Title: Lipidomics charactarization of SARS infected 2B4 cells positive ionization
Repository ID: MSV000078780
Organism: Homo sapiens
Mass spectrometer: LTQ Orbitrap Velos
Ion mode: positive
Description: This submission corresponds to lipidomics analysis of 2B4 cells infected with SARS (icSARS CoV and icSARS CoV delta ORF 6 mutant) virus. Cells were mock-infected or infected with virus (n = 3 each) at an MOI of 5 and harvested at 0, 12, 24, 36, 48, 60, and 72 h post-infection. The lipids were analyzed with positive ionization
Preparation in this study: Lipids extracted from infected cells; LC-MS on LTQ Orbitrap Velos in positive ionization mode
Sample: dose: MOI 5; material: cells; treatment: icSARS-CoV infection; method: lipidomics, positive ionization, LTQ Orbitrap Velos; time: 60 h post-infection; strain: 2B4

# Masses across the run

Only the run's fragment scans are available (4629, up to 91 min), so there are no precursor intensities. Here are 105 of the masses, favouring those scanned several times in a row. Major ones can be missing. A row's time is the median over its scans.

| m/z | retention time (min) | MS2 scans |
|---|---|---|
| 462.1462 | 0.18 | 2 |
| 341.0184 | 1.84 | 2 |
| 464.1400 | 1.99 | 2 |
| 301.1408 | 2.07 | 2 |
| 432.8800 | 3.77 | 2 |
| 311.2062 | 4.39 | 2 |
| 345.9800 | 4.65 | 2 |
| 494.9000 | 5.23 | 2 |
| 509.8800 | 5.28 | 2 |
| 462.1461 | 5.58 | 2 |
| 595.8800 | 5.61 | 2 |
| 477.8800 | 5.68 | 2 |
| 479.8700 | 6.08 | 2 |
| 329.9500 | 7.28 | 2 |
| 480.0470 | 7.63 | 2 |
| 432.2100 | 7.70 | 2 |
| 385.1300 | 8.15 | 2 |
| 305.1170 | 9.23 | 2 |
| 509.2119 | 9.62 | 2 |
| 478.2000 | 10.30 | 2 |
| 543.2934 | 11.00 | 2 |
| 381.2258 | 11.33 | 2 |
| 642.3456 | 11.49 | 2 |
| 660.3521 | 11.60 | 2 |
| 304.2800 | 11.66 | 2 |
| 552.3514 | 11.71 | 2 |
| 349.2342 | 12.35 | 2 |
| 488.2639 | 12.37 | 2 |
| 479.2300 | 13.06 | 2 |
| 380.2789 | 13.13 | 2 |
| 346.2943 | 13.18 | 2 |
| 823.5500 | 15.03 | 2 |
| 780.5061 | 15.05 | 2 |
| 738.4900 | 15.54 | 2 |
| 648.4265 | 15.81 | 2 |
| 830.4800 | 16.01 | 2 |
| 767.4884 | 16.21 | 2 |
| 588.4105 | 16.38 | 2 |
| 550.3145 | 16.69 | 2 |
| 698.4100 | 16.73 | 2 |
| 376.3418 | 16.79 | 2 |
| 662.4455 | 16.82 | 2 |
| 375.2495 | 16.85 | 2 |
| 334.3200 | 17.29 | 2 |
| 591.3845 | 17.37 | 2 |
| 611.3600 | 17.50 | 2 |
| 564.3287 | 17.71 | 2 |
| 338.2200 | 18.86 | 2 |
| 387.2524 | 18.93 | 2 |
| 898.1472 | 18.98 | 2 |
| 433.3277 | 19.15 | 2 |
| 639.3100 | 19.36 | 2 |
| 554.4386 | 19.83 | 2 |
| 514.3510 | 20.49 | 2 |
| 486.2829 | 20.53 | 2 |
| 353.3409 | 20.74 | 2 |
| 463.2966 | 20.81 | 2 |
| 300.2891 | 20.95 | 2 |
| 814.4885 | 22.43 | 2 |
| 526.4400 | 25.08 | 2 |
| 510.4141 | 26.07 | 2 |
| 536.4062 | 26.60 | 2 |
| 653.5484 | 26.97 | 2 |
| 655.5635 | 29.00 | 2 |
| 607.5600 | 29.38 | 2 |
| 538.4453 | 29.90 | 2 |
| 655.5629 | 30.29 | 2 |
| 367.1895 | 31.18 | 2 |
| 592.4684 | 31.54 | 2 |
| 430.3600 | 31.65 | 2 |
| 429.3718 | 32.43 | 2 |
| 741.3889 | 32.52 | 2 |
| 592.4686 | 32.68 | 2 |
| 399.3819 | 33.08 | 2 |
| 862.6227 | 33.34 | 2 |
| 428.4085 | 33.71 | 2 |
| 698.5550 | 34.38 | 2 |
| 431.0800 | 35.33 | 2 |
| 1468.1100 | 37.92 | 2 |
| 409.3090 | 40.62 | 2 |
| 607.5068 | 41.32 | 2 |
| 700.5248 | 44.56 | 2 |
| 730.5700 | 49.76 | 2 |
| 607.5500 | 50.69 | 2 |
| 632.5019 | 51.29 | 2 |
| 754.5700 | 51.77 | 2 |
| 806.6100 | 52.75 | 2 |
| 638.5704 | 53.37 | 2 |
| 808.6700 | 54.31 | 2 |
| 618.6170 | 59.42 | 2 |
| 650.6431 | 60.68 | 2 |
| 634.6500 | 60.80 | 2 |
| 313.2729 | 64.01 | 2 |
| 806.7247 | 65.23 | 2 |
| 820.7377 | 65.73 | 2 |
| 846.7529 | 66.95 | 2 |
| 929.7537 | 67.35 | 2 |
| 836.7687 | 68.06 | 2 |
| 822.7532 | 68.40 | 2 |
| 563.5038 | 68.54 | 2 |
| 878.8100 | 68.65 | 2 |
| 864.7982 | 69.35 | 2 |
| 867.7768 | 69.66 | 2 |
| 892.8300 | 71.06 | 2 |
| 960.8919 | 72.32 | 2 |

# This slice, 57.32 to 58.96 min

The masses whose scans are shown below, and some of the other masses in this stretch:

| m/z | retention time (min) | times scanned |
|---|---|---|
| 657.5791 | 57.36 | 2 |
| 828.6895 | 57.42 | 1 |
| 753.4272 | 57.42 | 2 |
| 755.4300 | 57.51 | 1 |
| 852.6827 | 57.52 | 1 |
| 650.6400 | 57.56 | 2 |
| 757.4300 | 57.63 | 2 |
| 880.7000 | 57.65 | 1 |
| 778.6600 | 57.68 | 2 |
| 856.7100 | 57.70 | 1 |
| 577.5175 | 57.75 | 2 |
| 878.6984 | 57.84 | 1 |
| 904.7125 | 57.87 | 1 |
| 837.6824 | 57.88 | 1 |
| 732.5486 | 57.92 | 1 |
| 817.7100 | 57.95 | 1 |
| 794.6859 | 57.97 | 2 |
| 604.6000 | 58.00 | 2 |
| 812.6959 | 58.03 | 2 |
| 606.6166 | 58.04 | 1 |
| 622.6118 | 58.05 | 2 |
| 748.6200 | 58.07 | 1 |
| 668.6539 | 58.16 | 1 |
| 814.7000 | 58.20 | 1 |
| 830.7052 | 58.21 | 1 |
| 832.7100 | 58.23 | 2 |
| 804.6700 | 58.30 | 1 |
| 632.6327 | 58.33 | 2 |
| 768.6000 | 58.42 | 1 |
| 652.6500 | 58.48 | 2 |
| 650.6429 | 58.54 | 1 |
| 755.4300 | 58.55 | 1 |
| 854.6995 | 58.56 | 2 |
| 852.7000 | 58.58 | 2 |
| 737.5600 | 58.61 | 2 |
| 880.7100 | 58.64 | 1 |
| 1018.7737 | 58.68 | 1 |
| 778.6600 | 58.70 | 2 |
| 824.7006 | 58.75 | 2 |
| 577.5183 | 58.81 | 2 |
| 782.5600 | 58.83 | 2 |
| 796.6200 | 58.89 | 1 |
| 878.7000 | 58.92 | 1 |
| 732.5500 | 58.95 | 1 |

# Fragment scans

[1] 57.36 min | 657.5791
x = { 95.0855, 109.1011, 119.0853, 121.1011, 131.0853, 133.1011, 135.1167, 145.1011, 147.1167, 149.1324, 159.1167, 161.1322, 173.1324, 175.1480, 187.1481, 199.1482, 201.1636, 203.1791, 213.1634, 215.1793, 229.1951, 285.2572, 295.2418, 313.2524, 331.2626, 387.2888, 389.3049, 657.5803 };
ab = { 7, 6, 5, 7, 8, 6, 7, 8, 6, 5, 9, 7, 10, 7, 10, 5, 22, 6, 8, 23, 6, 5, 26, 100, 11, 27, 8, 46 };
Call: The ion is C43H77O4+. (p = 1.00). Class: Glycerolipids.
Peak formulas, by exact mass: 95.0855 = C7H11+; 109.1011 = C8H13+; 119.0853 = C9H11+; 121.1011 = C9H13+; 131.0853 = C10H11+; 133.1011 = C10H13+; 135.1167 = C10H15+; 145.1011 = C11H13+; 147.1167 = C11H15+; 149.1324 = C11H17+; 159.1167 = C12H15+; 161.1322 = C12H17+; 173.1324 = C13H17+; 175.1480 = C13H19+; 187.1481 = C14H19+; 199.1482 = C15H19+; 201.1636 = C15H21+; 203.1791 = C15H23+; 213.1634 = C16H21+; 215.1793 = C16H23+; 229.1951 = C17H25+; 285.2572 = C21H33+; 295.2418 = C22H31+; 313.2524 = C22H33O+; 331.2626 = C22H35O2+; 387.2888 = C25H39O3+; 389.3049 = C25H41O3+; 657.5803 = precursor

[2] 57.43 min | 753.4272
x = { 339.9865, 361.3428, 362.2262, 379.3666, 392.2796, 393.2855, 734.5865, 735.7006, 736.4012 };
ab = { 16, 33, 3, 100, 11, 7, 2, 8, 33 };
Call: Losses from the precursor: NH3 to 736.4012. Formula candidates: C40H62N2NaO10+ 0.27. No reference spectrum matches.

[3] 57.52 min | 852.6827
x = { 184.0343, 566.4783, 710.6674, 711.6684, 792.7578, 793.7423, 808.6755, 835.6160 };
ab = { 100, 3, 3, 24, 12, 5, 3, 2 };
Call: Tentative composition C50H95NO7P+. This scan alone may not settle the call.

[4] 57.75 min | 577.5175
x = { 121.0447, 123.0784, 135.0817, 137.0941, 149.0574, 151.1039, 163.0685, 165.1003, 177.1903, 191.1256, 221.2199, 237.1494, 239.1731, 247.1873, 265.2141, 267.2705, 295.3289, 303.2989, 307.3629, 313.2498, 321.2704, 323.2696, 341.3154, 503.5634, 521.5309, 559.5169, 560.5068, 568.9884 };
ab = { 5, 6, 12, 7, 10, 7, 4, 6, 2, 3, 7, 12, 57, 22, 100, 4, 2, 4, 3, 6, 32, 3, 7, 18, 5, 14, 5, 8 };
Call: The ion is C37H69O4+. This scan alone may not settle the call.

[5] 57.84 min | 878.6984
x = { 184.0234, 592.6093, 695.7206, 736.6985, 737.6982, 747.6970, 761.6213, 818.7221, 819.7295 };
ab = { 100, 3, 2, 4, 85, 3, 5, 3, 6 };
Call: Tentative composition C52H97NO7P+. This scan alone may not settle the call.

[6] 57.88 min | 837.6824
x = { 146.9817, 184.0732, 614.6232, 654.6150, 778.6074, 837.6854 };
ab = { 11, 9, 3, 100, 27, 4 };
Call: Likely the lipid SM 42:1;O2 (C47H95N2O6P, [M+Na]+). (p = 0.82).
Peak formulas, by exact mass: 146.9817 = C2H5NaO4P+; 778.6074 = C44H86NNaO6P+ (loss of C3H9N); 837.6854 = precursor

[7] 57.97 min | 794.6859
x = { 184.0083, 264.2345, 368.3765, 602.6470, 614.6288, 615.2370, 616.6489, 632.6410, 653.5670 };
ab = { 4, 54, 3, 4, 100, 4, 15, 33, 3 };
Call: The ion is C48H92NO7+. This scan alone may not settle the call.

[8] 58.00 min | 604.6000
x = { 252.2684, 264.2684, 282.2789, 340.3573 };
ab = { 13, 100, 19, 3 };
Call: The ion is C40H78NO2+. (p = 1.00). Class: Sphingolipids.
Peak formulas, by exact mass: 252.2684 = C17H34N+; 264.2684 = C18H34N+; 282.2789 = C18H36NO+

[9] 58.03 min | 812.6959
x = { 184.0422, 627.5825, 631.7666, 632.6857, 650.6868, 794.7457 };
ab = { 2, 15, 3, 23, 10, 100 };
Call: The ion is C48H94NO8+. This scan alone may not settle the call. Much of the strong signal is not assigned to this ion.

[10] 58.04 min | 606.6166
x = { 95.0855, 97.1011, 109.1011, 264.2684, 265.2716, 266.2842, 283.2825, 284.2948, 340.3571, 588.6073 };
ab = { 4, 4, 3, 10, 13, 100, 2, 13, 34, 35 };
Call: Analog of Cer 40:1;O2; mass difference -15.9949, -O. So [M+H]+ of C40H79NO2. Likely change: one oxygen fewer (a deoxy form). The link is tentative.
Peak formulas, by exact mass: 95.0855 = C7H11+; 97.1011 = C7H13+; 109.1011 = C8H13+; 264.2684 = C18H34N+; 266.2842 = C18H36N+; 284.2948 = C18H38NO+; 340.3571 = C22H46NO+; 588.6073 = C40H78NO+ (loss of H2O)

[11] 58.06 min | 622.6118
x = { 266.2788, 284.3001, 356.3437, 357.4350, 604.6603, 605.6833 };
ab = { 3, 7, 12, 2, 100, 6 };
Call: Tentative composition C40H80NO3+.

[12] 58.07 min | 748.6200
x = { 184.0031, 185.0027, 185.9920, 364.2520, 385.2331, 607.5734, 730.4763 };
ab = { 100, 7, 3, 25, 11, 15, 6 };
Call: Tentative composition C42H87NO7P+. This scan alone may not settle the call.

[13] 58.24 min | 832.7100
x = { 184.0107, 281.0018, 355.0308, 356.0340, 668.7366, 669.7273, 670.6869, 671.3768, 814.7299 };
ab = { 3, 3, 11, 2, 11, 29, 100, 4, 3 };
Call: Tentatively the lipid HexCer 42:0;O3 (C48H95NO9, [M+H]+). The selected precursor is its M+2 isotope peak. (p = 0.55)

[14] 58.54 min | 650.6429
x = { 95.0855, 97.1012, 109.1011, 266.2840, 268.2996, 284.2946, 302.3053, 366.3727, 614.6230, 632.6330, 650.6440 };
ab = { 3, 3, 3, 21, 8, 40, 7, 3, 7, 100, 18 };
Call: Tentatively the lipid Cer 42:1;O2 (C42H83NO3, [M+H]+). (p = 0.51).
Peak formulas, by exact mass: 266.2840 = C18H36N+; 268.2996 = C18H38N+; 284.2946 = C18H38NO+; 302.3053 = C18H40NO2+; 614.6230 = C42H80NO+ (loss of 2 H2O); 632.6330 = C42H82NO2+ (loss of H2O); 650.6440 = precursor

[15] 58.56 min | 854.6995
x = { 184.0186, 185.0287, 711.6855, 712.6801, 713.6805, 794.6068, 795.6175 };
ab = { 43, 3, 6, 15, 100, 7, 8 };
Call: Tentative composition C50H97NO7P+. This scan alone may not settle the call. (p = 0.84).
Peak formulas, by exact mass: 713.6805 = C48H89O3+

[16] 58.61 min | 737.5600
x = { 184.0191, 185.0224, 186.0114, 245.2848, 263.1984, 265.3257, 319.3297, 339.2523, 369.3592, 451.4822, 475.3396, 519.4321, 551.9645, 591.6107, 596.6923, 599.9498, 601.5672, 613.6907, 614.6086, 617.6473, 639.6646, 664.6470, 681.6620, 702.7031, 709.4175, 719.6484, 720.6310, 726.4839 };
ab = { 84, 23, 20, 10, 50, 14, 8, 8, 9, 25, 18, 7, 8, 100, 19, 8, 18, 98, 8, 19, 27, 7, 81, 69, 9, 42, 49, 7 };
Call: Tentative composition C42H78N2O6P+. This scan alone may not settle the call. Much of the strong signal is not assigned to this ion.

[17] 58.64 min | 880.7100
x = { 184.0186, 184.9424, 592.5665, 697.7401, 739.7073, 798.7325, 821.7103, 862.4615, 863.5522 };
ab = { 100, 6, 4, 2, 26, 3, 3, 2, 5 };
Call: Tentative composition C52H99NO7P+. This scan alone may not settle the call. Much of the strong signal is not assigned to this ion.

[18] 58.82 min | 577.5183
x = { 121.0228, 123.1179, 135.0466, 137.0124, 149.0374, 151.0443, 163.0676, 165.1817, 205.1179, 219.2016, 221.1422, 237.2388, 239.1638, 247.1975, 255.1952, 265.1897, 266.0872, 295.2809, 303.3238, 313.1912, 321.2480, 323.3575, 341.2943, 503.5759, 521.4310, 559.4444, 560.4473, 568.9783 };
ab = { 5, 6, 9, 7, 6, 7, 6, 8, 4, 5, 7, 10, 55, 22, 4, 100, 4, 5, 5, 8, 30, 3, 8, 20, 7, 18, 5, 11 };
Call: The ion is C37H69O4+. This scan alone may not settle the call.

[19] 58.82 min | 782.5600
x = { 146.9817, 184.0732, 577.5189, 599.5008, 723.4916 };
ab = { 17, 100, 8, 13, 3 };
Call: Tentative composition C42H82NNaO8P+. (p = 0.64). Class: Glycerophospholipids.
Peak formulas, by exact mass: 146.9817 = C2H5NaO4P+; 577.5189 = C37H69O4+

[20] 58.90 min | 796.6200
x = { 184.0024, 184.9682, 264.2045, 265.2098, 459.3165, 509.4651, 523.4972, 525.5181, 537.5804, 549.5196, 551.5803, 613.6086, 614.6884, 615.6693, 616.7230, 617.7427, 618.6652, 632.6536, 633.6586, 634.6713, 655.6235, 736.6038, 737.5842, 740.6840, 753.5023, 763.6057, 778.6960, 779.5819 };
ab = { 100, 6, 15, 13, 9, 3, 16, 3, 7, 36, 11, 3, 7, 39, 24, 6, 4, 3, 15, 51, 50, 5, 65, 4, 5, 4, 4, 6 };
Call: Tentatively the lipid PC 38:2 (C46H88NO8P, [M+H-H2O]+). (p = 0.58).
Peak formulas, by exact mass: 737.5842 = C44H82O6P+ (loss of C2H5NO)

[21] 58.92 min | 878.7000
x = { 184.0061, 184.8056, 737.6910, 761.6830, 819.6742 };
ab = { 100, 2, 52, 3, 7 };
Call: Tentative composition C52H97NO7P+. This scan alone may not settle the call. (p = 0.60).
Peak formulas, by exact mass: 737.6910 = C47H94O3P+

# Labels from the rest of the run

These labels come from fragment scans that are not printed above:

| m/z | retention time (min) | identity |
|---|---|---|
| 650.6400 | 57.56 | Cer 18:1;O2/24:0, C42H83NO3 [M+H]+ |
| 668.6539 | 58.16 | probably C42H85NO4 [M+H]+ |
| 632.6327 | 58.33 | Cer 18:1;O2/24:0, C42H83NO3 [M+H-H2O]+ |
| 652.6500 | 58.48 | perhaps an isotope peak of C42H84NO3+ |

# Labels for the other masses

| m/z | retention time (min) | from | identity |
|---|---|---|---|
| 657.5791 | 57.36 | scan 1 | C43H77O4+ |
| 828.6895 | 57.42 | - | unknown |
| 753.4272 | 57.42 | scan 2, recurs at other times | unknown (perhaps background, or a peak's tail) |
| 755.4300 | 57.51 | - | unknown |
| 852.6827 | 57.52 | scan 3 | tentatively C50H95NO7P+ |
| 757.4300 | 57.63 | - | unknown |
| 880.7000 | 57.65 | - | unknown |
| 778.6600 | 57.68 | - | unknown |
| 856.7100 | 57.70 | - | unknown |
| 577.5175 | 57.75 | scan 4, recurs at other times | probably C37H69O4+ (perhaps background, or a peak's tail) |
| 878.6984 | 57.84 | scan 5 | tentatively C52H97NO7P+ |
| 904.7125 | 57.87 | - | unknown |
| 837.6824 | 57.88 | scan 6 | likely SM 42:1;O2, C47H95N2O6P [M+Na]+ |
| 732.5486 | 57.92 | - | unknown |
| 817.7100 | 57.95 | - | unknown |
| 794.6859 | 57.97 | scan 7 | probably C48H92NO7+ |
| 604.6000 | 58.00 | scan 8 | C40H78NO2+ |
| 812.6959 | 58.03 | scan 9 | probably C48H94NO8+ (the spectrum may be mixed) |
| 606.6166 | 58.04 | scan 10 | probably C40H79NO2 [M+H]+ |
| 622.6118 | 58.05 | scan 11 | tentatively C40H80NO3+ |
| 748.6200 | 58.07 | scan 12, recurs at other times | tentatively C42H87NO7P+ (perhaps background, or a peak's tail) |
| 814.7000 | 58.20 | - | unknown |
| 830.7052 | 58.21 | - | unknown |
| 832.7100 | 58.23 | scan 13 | perhaps an isotope peak of C48H96NO9+ |
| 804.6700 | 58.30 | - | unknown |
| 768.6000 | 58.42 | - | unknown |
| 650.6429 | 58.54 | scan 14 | tentatively Cer 42:1;O2, C42H83NO3 [M+H]+ |
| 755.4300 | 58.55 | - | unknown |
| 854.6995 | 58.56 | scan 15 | tentatively C50H97NO7P+ |
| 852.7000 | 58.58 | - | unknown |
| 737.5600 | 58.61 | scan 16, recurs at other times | tentatively C42H78N2O6P+ (the spectrum may be mixed) (perhaps background, or a peak's tail) |
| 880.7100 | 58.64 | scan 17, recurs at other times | tentatively C52H99NO7P+ (the spectrum may be mixed) (perhaps background, or a peak's tail) |
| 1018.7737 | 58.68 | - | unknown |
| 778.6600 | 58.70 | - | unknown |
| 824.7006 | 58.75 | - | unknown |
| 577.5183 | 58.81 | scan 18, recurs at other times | probably C37H69O4+ (perhaps background, or a peak's tail) |
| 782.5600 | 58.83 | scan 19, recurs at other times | tentatively C42H82NNaO8P+ (perhaps background, or a peak's tail) |
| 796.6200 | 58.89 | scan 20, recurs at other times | tentatively PC 38:2, C46H88NO8P [M+H-H2O]+ (perhaps background, or a peak's tail) |
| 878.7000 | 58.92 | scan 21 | tentatively C52H97NO7P+ |
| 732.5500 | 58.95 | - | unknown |